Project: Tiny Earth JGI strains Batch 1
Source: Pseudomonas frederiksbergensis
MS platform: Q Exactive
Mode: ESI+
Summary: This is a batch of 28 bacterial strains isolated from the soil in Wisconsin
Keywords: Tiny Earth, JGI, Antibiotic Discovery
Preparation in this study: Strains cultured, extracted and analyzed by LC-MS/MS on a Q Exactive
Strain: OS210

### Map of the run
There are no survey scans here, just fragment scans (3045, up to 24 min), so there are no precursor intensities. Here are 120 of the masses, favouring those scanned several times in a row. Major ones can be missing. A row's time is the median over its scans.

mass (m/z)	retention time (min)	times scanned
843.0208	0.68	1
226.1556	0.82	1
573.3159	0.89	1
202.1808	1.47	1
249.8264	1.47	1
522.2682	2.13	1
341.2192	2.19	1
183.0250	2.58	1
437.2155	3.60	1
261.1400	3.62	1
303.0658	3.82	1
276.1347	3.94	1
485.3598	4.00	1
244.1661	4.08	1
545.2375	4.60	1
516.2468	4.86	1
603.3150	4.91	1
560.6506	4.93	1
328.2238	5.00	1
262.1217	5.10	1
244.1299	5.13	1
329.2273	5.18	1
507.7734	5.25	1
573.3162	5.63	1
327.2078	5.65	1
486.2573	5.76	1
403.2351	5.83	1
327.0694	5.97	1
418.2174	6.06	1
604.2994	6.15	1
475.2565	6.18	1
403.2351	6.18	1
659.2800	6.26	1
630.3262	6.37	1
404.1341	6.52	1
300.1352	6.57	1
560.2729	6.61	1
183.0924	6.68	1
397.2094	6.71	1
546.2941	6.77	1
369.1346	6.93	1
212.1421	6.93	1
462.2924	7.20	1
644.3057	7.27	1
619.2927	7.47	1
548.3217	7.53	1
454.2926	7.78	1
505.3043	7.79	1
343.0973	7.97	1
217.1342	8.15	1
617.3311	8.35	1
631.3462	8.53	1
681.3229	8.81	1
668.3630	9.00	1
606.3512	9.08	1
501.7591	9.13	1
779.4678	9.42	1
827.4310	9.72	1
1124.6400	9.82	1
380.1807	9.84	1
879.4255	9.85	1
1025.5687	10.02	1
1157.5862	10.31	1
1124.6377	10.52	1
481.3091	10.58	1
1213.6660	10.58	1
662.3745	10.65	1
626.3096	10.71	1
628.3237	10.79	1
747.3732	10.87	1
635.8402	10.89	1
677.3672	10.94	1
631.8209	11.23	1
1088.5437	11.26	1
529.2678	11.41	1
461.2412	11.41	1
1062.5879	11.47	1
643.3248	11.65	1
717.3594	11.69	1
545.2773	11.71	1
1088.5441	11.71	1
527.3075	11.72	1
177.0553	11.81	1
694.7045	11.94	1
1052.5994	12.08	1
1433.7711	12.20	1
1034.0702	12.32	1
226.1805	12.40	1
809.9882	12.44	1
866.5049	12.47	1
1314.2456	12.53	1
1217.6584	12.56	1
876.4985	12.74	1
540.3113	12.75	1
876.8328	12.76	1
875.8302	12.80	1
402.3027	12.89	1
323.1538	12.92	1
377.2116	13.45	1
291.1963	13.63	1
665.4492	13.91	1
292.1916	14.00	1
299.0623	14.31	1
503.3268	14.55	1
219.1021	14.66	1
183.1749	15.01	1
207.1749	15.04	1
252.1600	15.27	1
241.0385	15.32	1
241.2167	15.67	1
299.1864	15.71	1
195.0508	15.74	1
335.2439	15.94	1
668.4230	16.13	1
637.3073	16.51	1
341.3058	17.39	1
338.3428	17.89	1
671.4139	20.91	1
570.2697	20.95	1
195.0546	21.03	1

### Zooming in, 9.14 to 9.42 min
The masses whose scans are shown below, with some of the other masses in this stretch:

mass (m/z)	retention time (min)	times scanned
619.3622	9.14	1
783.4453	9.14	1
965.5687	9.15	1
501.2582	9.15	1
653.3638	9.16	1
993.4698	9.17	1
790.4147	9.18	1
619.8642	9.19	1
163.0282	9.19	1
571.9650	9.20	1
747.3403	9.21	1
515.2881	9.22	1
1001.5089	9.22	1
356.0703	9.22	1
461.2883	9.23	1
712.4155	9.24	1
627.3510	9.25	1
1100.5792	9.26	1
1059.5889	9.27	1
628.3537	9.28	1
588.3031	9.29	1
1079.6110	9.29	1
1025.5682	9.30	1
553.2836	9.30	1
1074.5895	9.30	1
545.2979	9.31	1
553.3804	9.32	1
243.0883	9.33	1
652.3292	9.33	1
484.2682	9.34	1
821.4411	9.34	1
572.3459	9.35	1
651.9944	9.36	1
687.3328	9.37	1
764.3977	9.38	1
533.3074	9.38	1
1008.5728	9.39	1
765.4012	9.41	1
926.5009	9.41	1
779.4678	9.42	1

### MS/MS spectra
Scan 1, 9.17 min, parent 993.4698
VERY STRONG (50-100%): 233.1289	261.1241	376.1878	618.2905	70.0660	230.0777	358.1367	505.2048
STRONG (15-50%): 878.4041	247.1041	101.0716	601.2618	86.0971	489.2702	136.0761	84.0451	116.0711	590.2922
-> Ion C47H65N10O14+, likely [M+H]+ of C47H64N10O14; structure open.
Peak assignments:
- 70.0660 = C4H8N+
- 84.0451 = C4H6NO+
- 86.0971 = C5H12N+
- 101.0716 = C4H9N2O+
- 116.0711 = C5H10NO2+
- 136.0761 = C8H10NO+
- 230.0777 = C8H12N3O5+
- 233.1289 = C13H17N2O2+
- 247.1041 = C8H15N4O5+
- 261.1241 = C14H17N2O3+
- 376.1878 = C19H26N3O5+

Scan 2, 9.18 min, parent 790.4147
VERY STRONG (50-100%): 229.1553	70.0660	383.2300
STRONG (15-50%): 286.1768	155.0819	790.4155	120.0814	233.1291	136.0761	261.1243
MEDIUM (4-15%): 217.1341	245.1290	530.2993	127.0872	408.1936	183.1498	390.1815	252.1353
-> [M+H]+ of C41H55N7O9; probably CCC(C)C(NC(=O)C1CCCN1C(=O)CNC(=O)C1CCCN1C(=O)C(Cc1ccccc1)NC(=O)C1CCCN1C(=O)C(N)Cc1ccc(O)cc1)C(=O)O or a near isomer.
Peak assignments:
- 70.0660 = C4H8N+
- 120.0814 = C8H10N+
- 127.0872 = C6H11N2O+
- 136.0761 = C8H10NO+
- 155.0819 = C7H11N2O2+
- 183.1498 = C10H19N2O+
- 217.1341 = C13H17N2O+
- 229.1553 = C11H21N2O3+
- 233.1291 = C13H17N2O2+
- 245.1290 = C14H17N2O2+
- 252.1353 = C12H18N3O3+
- 261.1243 = C14H17N2O3+
- 286.1768 = C13H24N3O4+
- 530.2993 = C27H40N5O6+
- 790.4155 = C41H56N7O9+ precursor

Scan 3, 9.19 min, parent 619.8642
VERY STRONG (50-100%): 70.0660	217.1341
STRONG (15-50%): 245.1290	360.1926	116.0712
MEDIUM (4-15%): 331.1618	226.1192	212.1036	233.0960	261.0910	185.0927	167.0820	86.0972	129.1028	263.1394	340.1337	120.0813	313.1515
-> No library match. No formula scored well. Low-mass fragments fit 167.0820 C8H11N2O2+, 129.1028 C6H13N2O+, 120.0813 C8H10N+, 116.0712 C5H10NO2+, 86.0972 C5H12N+.

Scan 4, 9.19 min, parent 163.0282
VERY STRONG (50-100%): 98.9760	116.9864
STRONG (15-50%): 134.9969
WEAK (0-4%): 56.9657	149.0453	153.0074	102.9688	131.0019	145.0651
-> Likely inorganic or metal-containing ion.

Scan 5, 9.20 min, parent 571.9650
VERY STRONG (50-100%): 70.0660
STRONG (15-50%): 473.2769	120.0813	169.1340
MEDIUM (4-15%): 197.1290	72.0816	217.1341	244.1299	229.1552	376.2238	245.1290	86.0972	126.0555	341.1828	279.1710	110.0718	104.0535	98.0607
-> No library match. No formula scored well. Low-mass fragments fit 169.1340 C9H17N2O+, 126.0555 C6H8NO2+, 120.0813 C8H10N+, 86.0972 C5H12N+.

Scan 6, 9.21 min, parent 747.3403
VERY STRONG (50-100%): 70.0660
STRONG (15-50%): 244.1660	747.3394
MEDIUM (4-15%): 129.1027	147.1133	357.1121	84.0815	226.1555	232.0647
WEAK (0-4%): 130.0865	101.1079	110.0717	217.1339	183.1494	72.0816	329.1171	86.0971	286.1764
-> Tentative composition C35H51N6O10S+.
Peak assignments:
- 70.0660 = C4H8N+
- 84.0815 = C5H10N+
- 129.1027 = C6H13N2O+
- 147.1133 = C6H15N2O2+
- 226.1555 = C11H20N3O2+
- 232.0647 = C9H14NO4S+
- 244.1660 = C11H22N3O3+
- 747.3394 = C35H51N6O10S+ precursor

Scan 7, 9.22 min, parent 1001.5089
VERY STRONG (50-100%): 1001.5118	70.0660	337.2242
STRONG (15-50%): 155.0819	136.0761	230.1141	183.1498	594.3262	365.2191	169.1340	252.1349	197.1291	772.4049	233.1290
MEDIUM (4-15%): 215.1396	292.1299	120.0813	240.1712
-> [M+H]+ of C50H68N10O12; a weak lead is CCC(C)C(NC(=O)C1CCCN1C(=O)CNC(=O)C1CCCN1C(=O)C(Cc1ccccc1)NC(=O)C1CCCN1C(=O)C(N)Cc1ccc(O)cc1)C(=O)N1CCCC1C(=O)NC(CC(N)=O)C(=O)O or something close to it.
Peak assignments:
- 70.0660 = C4H8N+
- 120.0813 = C8H10N+
- 136.0761 = C8H10NO+
- 155.0819 = C7H11N2O2+
- 169.1340 = C9H17N2O+
- 183.1498 = C10H19N2O+
- 197.1291 = C10H17N2O2+
- 215.1396 = C10H19N2O3+
- 230.1141 = C9H16N3O4+
- 233.1290 = C13H17N2O2+
- 240.1712 = C12H22N3O2+
- 252.1349 = C12H18N3O3+
- 292.1299 = C14H18N3O4+
- 1001.5118 = C50H69N10O12+ precursor

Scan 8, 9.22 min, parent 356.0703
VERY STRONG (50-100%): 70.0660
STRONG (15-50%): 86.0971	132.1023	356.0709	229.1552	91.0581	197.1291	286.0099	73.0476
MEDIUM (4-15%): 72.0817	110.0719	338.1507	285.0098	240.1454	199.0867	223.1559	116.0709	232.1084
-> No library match. No formula scored well. Low-mass fragments fit 132.1023 C6H14NO2+, 110.0719 C5H8N3+, 86.0971 C5H12N+.

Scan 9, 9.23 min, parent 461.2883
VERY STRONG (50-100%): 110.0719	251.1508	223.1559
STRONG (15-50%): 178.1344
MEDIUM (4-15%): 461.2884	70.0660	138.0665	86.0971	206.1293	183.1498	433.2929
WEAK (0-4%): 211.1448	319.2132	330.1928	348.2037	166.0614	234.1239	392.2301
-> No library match. Candidate ion formulas, none certain: C23H37N6O4+ 0.18. Low-mass fragments fit 138.0665 C6H8N3O+, 110.0719 C5H8N3+, 86.0971 C5H12N+.

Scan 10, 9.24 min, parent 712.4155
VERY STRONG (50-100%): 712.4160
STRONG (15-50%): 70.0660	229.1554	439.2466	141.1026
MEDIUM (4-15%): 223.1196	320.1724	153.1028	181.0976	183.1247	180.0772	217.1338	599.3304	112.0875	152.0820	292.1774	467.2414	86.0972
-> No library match. No formula scored well. Low-mass fragments fit 153.1028 C8H13N2O+, 152.0820 C7H10N3O+, 141.1026 C7H13N2O+, 112.0875 C5H10N3+, 86.0972 C5H12N+.

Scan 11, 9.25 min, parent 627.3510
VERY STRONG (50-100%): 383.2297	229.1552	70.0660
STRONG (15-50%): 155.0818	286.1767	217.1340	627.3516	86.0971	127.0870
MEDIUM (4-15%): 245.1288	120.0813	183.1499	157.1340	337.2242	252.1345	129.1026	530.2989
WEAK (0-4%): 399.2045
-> [M+H]+ of C32H46N6O7; a weak lead is Isoleucine, L-prolyl-phenylalanyl-prolylglycyl-prolyl-, CCC(C)C(NC(=O)C1CCCN1C(=O)CNC(=O)C1CCCN1C(=O)C(Cc1ccccc1)NC(=O)C1CCCN1)C(=O)O or something close to it. Likely class: Polypeptides.
Peak assignments:
- 70.0660 = C4H8N+
- 86.0971 = C5H12N+
- 120.0813 = C8H10N+
- 127.0870 = C6H11N2O+
- 129.1026 = C6H13N2O+
- 155.0818 = C7H11N2O2+
- 157.1340 = C8H17N2O+
- 183.1499 = C10H19N2O+
- 217.1340 = C13H17N2O+
- 229.1552 = C11H21N2O3+
- 245.1288 = C14H17N2O2+
- 252.1345 = C12H18N3O3+
- 286.1767 = C13H24N3O4+
- 383.2297 = C18H31N4O5+
- 530.2989 = C27H40N5O6+ loss of C5H7NO
- 627.3516 = C32H47N6O7+ precursor

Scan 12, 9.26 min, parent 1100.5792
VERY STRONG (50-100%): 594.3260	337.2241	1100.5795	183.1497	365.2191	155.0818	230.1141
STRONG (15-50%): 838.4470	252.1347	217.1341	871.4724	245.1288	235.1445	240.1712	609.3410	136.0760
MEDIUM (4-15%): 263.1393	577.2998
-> Ion formula C55H78N11O13+; adduct and structure open. Likely class: Carboxylic acids and derivatives.
Peak assignments:
- 136.0760 = C8H10NO+
- 155.0818 = C7H11N2O2+
- 183.1497 = C10H19N2O+
- 217.1341 = C13H17N2O+
- 230.1141 = C9H16N3O4+
- 235.1445 = C13H19N2O2+
- 240.1712 = C12H22N3O2+
- 245.1288 = C14H17N2O2+
- 252.1347 = C12H18N3O3+
- 263.1393 = C14H19N2O3+
- 1100.5795 = C55H78N11O13+ precursor

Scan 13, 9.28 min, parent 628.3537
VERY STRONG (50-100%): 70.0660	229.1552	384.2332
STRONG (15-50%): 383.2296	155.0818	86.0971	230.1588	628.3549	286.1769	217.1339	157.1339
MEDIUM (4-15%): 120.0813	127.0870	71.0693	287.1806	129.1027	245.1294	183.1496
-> Tentative composition C32H47N6O7+. The selected precursor is its M+1 isotope peak.

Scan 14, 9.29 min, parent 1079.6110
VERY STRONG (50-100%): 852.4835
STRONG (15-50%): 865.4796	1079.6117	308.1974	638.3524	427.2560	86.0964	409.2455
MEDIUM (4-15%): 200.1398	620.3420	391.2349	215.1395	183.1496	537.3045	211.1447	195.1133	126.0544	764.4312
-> [M+H]+ of C49H82N12O15; a weak lead is CCC(C)C(NC(=O)C(N)CC(N)=O)C(=O)N1CCCC1C(=O)N1CCCC1C(=O)NC(CC(C)C)C(=O)NC(C(=O)NC(CCC(N)=O)C(=O)NC(C(=O)N1CCCC1C(=O)NC(C(=O)O)C(C)C)C(C)O)C(C)O or something close to it. Likely class: Polypeptides.
Peak assignments:
- 86.0964 = C5H12N+
- 183.1496 = C10H19N2O+
- 195.1133 = C10H15N2O2+
- 200.1398 = C9H18N3O2+
- 211.1447 = C11H19N2O2+
- 215.1395 = C10H19N2O3+
- 308.1974 = C16H26N3O3+
- 1079.6117 = C49H83N12O15+ precursor

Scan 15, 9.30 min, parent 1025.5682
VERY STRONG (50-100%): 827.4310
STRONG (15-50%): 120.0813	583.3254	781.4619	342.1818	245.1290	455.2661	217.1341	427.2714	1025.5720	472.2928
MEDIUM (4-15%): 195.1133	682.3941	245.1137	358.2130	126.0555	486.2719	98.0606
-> Tentative composition C50H77N10O13+.
Peak assignments:
- 98.0606 = C5H8NO+
- 120.0813 = C8H10N+
- 126.0555 = C6H8NO2+
- 195.1133 = C10H15N2O2+
- 217.1341 = C13H17N2O+
- 245.1137 = C10H17N2O5+
- 245.1290 = C14H17N2O2+
- 342.1818 = C19H24N3O3+
- 358.2130 = C20H28N3O3+
- 1025.5720 = C50H77N10O13+ precursor

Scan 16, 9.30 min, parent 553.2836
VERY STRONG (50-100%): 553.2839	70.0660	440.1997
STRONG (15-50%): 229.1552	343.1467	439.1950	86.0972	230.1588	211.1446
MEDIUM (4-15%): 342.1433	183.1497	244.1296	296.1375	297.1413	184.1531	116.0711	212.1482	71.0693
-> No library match. No formula scored well. Low-mass fragments fit 116.0711 C5H10NO2+, 86.0972 C5H12N+.

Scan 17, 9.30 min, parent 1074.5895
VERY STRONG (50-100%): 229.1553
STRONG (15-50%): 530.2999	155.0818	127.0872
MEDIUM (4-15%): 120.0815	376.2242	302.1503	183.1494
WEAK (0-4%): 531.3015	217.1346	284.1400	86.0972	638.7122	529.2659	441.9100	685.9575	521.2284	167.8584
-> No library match. No formula scored well. Low-mass fragments fit 155.0818 C7H11N2O2+, 127.0872 C6H11N2O+, 120.0815 C8H10N+.

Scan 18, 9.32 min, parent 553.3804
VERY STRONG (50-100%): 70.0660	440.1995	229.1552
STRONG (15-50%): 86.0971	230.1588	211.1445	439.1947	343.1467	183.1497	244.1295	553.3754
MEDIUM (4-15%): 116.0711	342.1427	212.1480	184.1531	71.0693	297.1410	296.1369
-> Ion C28H50N5O6+, likely [M+H]+ of C28H49N5O6; structure open. The selected precursor is its M+1 isotope peak.

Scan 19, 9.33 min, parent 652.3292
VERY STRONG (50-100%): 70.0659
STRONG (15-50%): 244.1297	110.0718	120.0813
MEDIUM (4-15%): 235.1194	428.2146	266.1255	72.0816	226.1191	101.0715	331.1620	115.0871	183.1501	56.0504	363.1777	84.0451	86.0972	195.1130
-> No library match. No formula scored well. Low-mass fragments fit 120.0813 C8H10N+, 115.0871 C5H11N2O+, 110.0718 C5H8N3+, 101.0715 C4H9N2O+, 86.0972 C5H12N+, 84.0451 C4H6NO+.

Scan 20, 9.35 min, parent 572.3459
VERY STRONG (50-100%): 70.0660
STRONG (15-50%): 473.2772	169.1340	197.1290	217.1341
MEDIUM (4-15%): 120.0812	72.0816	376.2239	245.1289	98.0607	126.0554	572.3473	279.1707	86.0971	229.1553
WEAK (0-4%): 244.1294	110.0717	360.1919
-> [M+H]+ of C30H45N5O6; a weak lead is CC(C)CC(NC(=O)C(Cc1ccccc1)NC(=O)C1CCCN1C(=O)C1CCCN1C(=O)C(N)C(C)C)C(=O)O or something close to it. Likely class: Polypeptides.
Peak assignments:
- 70.0660 = C4H8N+
- 72.0816 = C4H10N+
- 86.0971 = C5H12N+
- 98.0607 = C5H8NO+
- 120.0812 = C8H10N+
- 126.0554 = C6H8NO2+
- 169.1340 = C9H17N2O+
- 197.1290 = C10H17N2O2+
- 217.1341 = C13H17N2O+
- 229.1553 = C11H21N2O3+
- 245.1289 = C14H17N2O2+
- 279.1707 = C15H23N2O3+
- 376.2239 = C20H30N3O4+ loss of C10H16N2O2
- 473.2772 = C25H37N4O5+ loss of C5H9NO
- 572.3473 = C30H46N5O6+ precursor

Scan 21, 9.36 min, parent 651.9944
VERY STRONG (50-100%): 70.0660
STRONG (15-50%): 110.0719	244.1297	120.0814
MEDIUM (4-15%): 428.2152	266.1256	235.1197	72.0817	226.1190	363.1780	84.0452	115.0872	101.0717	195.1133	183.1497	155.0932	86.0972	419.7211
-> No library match. No formula scored well. Low-mass fragments fit 155.0932 C6H11N4O+, 120.0814 C8H10N+, 115.0872 C5H11N2O+, 110.0719 C5H8N3+, 101.0717 C4H9N2O+, 86.0972 C5H12N+, 84.0452 C4H6NO+.

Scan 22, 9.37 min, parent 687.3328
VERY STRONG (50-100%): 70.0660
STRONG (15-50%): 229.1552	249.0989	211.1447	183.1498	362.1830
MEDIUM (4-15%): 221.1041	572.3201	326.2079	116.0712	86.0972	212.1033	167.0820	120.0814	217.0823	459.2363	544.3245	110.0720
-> Tentative composition C28H47N8O12+.
Peak assignments:
- 70.0660 = C4H8N+
- 86.0972 = C5H12N+
- 110.0720 = C5H8N3+
- 116.0712 = C5H10NO2+
- 120.0814 = C8H10N+
- 167.0820 = C8H11N2O2+
- 183.1498 = C10H19N2O+
- 211.1447 = C11H19N2O2+
- 212.1033 = C9H14N3O3+
- 217.0823 = C8H13N2O5+
- 221.1041 = C10H13N4O2+
- 229.1552 = C11H21N2O3+
- 249.0989 = C11H13N4O3+
- 326.2079 = C16H28N3O4+

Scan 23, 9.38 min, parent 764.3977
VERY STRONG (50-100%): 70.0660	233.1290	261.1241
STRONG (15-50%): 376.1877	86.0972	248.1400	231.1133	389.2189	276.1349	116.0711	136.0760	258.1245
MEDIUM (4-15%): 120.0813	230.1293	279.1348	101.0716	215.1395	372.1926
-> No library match. No formula scored well. Low-mass fragments fit 136.0760 C8H10NO+, 120.0813 C8H10N+, 116.0711 C5H10NO2+, 101.0716 C4H9N2O+, 86.0972 C5H12N+.

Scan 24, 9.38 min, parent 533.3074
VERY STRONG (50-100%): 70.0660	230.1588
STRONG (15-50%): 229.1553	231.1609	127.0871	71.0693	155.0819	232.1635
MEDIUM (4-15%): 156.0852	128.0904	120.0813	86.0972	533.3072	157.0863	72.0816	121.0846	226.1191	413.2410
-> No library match. No formula scored well. Low-mass fragments fit 155.0819 C7H11N2O2+, 127.0871 C6H11N2O+, 120.0813 C8H10N+, 86.0972 C5H12N+.

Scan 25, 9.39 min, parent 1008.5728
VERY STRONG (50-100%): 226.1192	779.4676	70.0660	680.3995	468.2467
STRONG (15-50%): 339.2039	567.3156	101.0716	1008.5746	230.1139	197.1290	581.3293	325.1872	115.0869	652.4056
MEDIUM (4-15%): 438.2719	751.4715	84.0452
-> [M+H]+ of C46H77N11O14; a weak lead is CCC(C)C(NC(=O)C(CCC(=O)O)NC(=O)C(CC(C)C)NC(=O)C(CCC(N)=O)NC(=O)C1CCCN1C(=O)C(N)C(C)C)C(=O)NC(C(=O)N1CCCC1C(=O)NC(CC(N)=O)C(=O)O)C(C)C or something close to it.
Ranked candidates for C46H77N11O14 [M+H]+:
- CCC(C)C(NC(=O)C(CCC(=O)O)NC(=O)C(CC(C)C)NC(=O)C(CCC(N)=O)NC(=O)C1CCCN1C(=O)C(N)C(C)C)C(=O)NC(C(=O)N1CCCC1C(=O)NC(CC(N)=O)C(=O)O)C(C)C: 24%
- none of these: 76%
Peak assignments:
- 70.0660 = C4H8N+
- 84.0452 = C4H6NO+
- 101.0716 = C4H9N2O+
- 115.0869 = C5H11N2O+
- 197.1290 = C10H17N2O2+
- 226.1192 = C10H16N3O3+
- 230.1139 = C9H16N3O4+
- 325.1872 = C14H29O8+
- 339.2039 = C16H27N4O4+
- 581.3293 = C26H49N2O12+
- 1008.5746 = C46H78N11O14+ precursor

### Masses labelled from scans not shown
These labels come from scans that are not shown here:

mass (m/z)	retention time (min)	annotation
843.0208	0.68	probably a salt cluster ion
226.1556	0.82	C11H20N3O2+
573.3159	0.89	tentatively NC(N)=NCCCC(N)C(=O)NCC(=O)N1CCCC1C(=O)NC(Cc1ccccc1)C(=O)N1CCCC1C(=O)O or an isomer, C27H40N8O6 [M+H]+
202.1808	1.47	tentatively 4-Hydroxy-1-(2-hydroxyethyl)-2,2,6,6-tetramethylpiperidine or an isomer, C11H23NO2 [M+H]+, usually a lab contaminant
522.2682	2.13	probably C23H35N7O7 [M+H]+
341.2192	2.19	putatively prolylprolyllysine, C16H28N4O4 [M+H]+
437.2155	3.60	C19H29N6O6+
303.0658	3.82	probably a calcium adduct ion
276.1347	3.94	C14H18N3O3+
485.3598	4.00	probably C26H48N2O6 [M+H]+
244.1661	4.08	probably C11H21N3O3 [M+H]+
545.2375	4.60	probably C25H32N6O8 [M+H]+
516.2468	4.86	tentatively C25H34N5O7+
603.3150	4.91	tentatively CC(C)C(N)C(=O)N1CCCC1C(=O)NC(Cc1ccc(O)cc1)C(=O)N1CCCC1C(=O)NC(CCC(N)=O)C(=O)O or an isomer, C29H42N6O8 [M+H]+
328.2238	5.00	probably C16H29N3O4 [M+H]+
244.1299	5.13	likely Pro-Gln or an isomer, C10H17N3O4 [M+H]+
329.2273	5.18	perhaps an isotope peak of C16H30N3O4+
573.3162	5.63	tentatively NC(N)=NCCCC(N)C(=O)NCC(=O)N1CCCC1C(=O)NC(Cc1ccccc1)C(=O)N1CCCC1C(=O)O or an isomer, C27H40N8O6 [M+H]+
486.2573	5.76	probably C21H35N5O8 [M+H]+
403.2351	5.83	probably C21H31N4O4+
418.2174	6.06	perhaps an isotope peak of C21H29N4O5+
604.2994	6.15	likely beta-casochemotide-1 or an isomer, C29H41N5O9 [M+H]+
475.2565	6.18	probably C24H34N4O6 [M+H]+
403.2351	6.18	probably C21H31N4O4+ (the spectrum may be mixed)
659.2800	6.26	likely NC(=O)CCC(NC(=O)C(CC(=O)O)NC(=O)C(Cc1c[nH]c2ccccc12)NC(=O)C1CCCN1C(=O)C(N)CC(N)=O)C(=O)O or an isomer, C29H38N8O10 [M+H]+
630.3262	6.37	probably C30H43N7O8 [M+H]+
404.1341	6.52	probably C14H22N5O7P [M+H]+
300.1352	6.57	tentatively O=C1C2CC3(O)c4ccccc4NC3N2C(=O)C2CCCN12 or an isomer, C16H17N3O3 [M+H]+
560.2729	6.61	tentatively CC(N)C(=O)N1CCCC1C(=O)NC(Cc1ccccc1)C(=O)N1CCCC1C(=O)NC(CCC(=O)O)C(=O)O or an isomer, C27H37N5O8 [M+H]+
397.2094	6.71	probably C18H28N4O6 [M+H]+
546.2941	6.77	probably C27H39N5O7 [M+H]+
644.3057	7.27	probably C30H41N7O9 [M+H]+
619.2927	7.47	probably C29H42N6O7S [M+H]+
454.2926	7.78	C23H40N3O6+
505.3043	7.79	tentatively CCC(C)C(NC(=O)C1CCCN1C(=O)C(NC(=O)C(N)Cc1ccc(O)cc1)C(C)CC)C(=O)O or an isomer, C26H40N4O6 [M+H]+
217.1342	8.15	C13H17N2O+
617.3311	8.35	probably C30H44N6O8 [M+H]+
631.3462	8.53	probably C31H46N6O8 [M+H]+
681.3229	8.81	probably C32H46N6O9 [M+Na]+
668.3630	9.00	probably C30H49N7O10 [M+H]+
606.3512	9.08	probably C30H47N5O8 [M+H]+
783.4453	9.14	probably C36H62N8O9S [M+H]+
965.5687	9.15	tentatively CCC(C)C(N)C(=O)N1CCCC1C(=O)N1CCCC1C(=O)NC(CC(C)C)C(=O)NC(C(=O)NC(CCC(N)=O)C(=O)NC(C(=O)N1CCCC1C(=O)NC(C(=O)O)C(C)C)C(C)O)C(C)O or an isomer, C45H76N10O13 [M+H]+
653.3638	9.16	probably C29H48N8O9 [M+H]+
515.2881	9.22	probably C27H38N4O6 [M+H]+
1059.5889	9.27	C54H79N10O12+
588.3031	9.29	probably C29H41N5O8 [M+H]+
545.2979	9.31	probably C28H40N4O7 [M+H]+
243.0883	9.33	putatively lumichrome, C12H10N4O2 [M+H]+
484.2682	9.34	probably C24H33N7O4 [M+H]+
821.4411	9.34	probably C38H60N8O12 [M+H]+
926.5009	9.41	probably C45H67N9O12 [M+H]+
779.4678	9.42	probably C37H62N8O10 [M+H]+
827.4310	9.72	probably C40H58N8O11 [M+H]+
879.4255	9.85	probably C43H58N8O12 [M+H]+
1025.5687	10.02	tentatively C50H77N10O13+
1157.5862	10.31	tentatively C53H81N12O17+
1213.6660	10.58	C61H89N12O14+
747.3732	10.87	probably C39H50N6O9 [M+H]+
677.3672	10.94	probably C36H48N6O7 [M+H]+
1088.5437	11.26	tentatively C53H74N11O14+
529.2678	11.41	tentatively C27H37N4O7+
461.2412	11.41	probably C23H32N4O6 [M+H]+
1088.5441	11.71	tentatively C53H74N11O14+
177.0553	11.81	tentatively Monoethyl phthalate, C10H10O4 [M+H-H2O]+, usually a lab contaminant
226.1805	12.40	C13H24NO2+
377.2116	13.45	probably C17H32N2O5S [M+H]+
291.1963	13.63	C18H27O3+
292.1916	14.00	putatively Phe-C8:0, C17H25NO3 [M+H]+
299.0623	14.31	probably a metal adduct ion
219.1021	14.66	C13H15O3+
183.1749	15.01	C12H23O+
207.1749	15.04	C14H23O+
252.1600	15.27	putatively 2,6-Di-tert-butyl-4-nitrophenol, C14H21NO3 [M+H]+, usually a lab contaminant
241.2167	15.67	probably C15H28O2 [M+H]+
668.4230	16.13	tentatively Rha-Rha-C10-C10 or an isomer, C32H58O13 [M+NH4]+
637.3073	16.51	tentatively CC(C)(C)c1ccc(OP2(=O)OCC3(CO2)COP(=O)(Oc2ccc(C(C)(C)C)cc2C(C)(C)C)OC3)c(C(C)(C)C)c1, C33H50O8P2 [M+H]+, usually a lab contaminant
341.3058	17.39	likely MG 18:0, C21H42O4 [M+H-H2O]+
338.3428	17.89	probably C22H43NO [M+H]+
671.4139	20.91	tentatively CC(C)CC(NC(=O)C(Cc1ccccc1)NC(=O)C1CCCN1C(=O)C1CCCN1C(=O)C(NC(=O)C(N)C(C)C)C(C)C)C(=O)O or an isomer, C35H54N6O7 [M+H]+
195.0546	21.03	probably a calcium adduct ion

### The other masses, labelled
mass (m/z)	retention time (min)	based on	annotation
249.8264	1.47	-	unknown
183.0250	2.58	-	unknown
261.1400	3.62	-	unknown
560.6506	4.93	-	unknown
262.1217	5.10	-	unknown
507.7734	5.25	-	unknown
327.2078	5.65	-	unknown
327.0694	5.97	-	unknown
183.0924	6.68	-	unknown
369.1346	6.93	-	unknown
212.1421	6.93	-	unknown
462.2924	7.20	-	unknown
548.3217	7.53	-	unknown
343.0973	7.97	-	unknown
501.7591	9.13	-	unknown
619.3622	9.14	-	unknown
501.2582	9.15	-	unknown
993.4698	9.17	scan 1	probably C47H64N10O14 [M+H]+
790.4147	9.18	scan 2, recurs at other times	likely CCC(C)C(NC(=O)C1CCCN1C(=O)CNC(=O)C1CCCN1C(=O)C(Cc1ccccc1)NC(=O)C1CCCN1C(=O)C(N)Cc1ccc(O)cc1)C(=O)O or an isomer, C41H55N7O9 [M+H]+ (perhaps background, or a peak's tail)
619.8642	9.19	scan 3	unknown
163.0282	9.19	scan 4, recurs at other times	probably an inorganic or metal-containing ion (perhaps background, or a peak's tail)
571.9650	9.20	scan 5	unknown
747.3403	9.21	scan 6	tentatively C35H51N6O10S+
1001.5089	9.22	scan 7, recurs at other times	tentatively CCC(C)C(NC(=O)C1CCCN1C(=O)CNC(=O)C1CCCN1C(=O)C(Cc1ccccc1)NC(=O)C1CCCN1C(=O)C(N)Cc1ccc(O)cc1)C(=O)N1CCCC1C(=O)NC(CC(N)=O)C(=O)O or an isomer, C50H68N10O12 [M+H]+ (perhaps background, or a peak's tail)
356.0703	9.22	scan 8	unknown
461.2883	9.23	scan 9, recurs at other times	unknown (perhaps background, or a peak's tail)
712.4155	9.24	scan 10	unknown
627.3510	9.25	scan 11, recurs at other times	tentatively Isoleucine, L-prolyl-phenylalanyl-prolylglycyl-prolyl- or an isomer, C32H46N6O7 [M+H]+ (perhaps background, or a peak's tail)
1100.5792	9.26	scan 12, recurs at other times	C55H78N11O13+ (perhaps background, or a peak's tail)
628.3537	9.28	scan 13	perhaps an isotope peak of C32H47N6O7+
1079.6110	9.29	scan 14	tentatively CCC(C)C(NC(=O)C(N)CC(N)=O)C(=O)N1CCCC1C(=O)N1CCCC1C(=O)NC(CC(C)C)C(=O)NC(C(=O)NC(CCC(N)=O)C(=O)NC(C(=O)N1CCCC1C(=O)NC(C(=O)O)C(C)C)C(C)O)C(C)O or an isomer, C49H82N12O15 [M+H]+
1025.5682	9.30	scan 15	tentatively C50H77N10O13+
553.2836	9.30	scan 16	unknown
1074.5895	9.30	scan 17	unknown
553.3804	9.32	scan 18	perhaps an isotope peak of C28H50N5O6+
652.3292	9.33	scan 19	unknown
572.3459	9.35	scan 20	tentatively CC(C)CC(NC(=O)C(Cc1ccccc1)NC(=O)C1CCCN1C(=O)C1CCCN1C(=O)C(N)C(C)C)C(=O)O or an isomer, C30H45N5O6 [M+H]+
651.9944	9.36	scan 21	unknown
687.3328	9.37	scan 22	tentatively C28H47N8O12+
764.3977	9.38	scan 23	unknown
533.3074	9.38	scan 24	unknown
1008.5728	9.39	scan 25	tentatively CCC(C)C(NC(=O)C(CCC(=O)O)NC(=O)C(CC(C)C)NC(=O)C(CCC(N)=O)NC(=O)C1CCCN1C(=O)C(N)C(C)C)C(=O)NC(C(=O)N1CCCC1C(=O)NC(CC(N)=O)C(=O)O)C(C)C or an isomer, C46H77N11O14 [M+H]+
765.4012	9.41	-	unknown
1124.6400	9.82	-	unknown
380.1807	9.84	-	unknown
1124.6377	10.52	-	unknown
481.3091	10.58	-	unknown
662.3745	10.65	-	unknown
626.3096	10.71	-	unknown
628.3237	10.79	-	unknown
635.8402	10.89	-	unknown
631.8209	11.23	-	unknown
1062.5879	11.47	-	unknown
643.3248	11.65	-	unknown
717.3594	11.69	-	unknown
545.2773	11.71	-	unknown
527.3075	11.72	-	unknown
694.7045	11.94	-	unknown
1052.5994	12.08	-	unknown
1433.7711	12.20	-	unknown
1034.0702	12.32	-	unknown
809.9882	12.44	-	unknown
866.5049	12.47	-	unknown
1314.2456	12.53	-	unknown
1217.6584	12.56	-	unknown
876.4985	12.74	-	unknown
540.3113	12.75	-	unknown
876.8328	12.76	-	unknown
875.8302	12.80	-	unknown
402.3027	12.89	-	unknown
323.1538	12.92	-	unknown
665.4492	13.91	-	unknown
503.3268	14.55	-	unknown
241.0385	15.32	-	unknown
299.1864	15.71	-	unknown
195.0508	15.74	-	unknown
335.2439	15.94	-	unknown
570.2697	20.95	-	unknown